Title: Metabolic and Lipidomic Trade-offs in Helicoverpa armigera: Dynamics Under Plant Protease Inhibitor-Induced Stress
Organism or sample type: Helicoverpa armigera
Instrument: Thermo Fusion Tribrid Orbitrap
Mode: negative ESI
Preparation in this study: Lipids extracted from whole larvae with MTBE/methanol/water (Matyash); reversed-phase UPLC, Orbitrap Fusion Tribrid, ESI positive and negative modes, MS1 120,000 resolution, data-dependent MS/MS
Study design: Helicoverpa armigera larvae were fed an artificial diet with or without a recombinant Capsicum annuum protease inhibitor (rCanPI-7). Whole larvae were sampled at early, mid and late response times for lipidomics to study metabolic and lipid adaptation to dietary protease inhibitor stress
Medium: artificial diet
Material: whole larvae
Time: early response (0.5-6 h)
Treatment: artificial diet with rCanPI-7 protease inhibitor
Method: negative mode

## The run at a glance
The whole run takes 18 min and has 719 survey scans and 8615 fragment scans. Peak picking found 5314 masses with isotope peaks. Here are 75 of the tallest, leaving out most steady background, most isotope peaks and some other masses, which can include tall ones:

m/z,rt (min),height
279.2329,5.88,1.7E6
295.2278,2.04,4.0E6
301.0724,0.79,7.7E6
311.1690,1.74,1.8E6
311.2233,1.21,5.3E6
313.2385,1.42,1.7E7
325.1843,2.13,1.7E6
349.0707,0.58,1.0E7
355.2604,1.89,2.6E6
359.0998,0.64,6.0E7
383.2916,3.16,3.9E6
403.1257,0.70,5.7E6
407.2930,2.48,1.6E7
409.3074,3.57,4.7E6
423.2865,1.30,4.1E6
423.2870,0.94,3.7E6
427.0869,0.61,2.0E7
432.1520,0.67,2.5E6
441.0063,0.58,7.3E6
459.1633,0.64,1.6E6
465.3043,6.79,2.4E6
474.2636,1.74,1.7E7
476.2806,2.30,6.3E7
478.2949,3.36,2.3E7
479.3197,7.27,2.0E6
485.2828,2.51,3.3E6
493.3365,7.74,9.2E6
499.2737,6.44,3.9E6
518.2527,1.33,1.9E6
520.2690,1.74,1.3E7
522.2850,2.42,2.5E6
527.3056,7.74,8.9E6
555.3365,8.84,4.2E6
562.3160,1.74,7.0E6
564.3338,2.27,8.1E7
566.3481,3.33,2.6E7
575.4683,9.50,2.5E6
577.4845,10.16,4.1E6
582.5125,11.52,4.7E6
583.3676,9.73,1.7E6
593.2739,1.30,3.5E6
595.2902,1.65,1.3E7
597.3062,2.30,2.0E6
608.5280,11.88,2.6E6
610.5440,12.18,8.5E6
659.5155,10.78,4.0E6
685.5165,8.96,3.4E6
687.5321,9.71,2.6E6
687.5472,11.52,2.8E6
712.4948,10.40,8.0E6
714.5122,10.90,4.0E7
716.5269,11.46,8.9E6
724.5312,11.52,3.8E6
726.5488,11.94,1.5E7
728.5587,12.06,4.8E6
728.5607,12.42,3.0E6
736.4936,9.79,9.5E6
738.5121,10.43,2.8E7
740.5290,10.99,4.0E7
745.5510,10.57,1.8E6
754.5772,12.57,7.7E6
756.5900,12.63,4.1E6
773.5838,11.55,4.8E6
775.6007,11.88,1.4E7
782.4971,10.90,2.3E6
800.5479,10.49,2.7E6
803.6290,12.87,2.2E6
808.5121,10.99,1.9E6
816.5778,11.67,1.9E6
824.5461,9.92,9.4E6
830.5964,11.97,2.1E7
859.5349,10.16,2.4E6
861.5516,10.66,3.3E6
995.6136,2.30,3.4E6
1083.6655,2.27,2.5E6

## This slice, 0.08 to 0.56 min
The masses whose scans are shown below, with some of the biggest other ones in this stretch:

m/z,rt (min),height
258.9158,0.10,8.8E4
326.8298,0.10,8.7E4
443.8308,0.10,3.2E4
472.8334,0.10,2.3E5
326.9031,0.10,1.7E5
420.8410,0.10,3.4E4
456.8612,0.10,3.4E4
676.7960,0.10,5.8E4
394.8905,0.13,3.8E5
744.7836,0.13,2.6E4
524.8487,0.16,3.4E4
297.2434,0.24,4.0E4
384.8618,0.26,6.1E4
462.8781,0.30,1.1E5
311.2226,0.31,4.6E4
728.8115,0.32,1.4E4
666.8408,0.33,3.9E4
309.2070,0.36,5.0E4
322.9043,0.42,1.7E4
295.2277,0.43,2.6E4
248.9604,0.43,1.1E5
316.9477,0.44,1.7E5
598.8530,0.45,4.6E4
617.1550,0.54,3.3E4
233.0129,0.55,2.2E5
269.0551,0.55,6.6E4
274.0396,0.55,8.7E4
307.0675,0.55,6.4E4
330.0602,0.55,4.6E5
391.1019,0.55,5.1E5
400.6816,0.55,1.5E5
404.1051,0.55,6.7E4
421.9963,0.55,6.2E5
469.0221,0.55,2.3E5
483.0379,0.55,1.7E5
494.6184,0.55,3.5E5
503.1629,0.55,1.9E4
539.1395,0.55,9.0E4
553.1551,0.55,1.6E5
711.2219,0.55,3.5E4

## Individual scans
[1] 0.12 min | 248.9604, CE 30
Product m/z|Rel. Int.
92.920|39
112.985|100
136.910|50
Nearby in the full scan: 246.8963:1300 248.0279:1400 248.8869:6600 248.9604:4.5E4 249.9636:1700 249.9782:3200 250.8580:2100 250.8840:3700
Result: Reads as inorganic or metal-containing ion. This scan alone may not settle the call.

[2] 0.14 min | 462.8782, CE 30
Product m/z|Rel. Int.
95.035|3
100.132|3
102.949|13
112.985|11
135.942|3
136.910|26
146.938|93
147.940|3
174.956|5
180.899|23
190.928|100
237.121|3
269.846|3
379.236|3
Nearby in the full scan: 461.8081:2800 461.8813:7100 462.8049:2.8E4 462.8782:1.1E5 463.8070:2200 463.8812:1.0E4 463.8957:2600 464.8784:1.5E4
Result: Reads as inorganic or metal-containing ion.

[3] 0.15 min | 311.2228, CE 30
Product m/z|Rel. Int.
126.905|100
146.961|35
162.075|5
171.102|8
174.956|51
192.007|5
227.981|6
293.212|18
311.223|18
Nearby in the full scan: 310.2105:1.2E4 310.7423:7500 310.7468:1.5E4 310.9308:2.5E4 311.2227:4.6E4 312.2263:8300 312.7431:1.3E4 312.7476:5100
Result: Best ion formula, uncertain: C18H31O4-. Much of the strong signal is not assigned to this ion. The spectrum may be mixed.

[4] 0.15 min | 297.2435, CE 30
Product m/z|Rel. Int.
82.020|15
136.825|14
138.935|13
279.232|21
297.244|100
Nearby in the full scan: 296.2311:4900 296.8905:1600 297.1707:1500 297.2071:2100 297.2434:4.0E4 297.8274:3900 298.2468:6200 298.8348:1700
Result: The ion is C18H33O3-.

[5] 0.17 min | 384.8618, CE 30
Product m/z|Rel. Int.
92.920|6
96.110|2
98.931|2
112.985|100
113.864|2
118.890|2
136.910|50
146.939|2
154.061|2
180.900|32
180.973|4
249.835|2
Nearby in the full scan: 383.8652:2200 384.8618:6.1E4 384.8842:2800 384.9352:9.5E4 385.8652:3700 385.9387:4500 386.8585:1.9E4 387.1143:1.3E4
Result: Reads as inorganic or metal-containing ion. The spectrum may be mixed.

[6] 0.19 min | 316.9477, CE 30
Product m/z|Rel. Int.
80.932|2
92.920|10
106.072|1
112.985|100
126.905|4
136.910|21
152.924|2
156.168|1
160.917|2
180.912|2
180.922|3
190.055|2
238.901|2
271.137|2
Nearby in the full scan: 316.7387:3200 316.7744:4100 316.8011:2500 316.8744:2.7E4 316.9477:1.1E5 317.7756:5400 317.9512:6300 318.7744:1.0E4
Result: Reads as inorganic or metal-containing ion.

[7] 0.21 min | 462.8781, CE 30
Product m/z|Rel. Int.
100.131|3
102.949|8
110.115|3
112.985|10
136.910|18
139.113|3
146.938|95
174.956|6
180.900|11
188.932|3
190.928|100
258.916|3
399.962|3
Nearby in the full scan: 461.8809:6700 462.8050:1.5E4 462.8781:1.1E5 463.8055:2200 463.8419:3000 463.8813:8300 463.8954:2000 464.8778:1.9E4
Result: Reads as inorganic or metal-containing ion.

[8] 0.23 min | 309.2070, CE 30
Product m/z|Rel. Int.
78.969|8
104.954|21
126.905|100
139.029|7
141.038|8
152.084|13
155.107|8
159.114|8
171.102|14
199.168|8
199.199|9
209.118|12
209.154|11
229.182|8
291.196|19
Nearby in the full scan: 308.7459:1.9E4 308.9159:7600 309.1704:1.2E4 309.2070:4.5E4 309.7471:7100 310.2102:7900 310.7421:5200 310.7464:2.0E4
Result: The ion is C18H29O4-. This scan alone may not settle the call. Much of the strong signal is not assigned to this ion. The spectrum may be mixed.

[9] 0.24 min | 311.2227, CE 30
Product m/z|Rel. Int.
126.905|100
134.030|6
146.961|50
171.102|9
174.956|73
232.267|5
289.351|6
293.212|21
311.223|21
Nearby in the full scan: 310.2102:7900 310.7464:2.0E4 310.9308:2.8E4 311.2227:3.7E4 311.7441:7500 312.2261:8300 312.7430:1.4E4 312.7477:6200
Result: Best ion formula, uncertain: C18H31O4-. This scan alone may not settle the call. Much of the strong signal is not assigned to this ion. The spectrum may be mixed.

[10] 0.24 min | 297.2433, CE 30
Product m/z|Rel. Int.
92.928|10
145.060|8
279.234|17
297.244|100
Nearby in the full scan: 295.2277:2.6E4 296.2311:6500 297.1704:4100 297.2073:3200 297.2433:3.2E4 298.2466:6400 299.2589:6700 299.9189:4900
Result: The ion is C18H33O3-.

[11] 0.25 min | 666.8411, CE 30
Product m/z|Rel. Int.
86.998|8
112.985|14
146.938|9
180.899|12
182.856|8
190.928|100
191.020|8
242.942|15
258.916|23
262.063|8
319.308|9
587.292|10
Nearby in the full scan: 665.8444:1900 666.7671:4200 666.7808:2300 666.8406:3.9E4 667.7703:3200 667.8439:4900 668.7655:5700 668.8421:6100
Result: Reads as inorganic or metal-containing ion. This scan alone may not settle the call.

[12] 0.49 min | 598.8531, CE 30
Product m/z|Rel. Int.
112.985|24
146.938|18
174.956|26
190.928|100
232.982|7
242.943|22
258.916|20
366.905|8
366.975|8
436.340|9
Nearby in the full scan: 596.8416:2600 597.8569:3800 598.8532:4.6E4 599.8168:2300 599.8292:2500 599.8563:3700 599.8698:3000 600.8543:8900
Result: Reads as inorganic or metal-containing ion.

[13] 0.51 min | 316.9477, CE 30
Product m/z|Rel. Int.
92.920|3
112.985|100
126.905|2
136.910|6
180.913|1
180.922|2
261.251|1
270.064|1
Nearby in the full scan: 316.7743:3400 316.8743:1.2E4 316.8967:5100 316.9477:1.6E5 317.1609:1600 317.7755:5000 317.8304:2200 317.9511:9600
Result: Reads as inorganic or metal-containing ion.

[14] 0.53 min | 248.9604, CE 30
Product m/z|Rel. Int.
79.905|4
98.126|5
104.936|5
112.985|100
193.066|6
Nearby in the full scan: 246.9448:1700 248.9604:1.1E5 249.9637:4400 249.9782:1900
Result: Reads as inorganic or metal-containing ion.

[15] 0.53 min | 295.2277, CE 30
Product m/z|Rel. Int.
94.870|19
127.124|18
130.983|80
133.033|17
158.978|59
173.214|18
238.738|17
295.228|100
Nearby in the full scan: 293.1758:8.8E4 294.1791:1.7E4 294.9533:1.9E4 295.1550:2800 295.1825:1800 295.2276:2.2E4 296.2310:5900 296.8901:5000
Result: The ion is C18H31O3-. This scan alone may not settle the call. Much of the strong signal is not assigned to this ion. The spectrum may be mixed.

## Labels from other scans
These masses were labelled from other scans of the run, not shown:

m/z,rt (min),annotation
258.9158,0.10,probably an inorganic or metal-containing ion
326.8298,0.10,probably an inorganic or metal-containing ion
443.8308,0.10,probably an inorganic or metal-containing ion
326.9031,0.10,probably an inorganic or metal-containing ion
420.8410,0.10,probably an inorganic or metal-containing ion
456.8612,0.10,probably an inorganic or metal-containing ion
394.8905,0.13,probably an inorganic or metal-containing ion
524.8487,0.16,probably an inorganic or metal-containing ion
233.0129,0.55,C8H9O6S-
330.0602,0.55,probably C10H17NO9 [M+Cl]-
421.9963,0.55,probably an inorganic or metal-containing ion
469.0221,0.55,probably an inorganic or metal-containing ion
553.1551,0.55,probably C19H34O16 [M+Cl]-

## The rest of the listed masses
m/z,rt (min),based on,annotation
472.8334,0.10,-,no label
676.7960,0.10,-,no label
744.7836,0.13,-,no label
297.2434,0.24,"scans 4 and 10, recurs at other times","probably C18H33O3- (perhaps background, or a peak's tail)"
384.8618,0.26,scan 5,probably an inorganic or metal-containing ion
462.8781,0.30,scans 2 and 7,probably an inorganic or metal-containing ion
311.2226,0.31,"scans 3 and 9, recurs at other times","tentatively C18H31O4- (the spectrum may be mixed) (perhaps background, or a peak's tail)"
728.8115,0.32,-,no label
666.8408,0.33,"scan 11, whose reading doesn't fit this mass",no label
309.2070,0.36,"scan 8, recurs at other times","probably C18H29O4- (the spectrum may be mixed) (perhaps background, or a peak's tail)"
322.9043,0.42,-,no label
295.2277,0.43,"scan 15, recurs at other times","probably C18H31O3- (the spectrum may be mixed) (perhaps background, or a peak's tail)"
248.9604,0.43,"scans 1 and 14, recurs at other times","probably an inorganic or metal-containing ion (perhaps background, or a peak's tail)"
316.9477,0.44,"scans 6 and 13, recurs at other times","probably an inorganic or metal-containing ion (perhaps background, or a peak's tail)"
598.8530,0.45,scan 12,probably an inorganic or metal-containing ion
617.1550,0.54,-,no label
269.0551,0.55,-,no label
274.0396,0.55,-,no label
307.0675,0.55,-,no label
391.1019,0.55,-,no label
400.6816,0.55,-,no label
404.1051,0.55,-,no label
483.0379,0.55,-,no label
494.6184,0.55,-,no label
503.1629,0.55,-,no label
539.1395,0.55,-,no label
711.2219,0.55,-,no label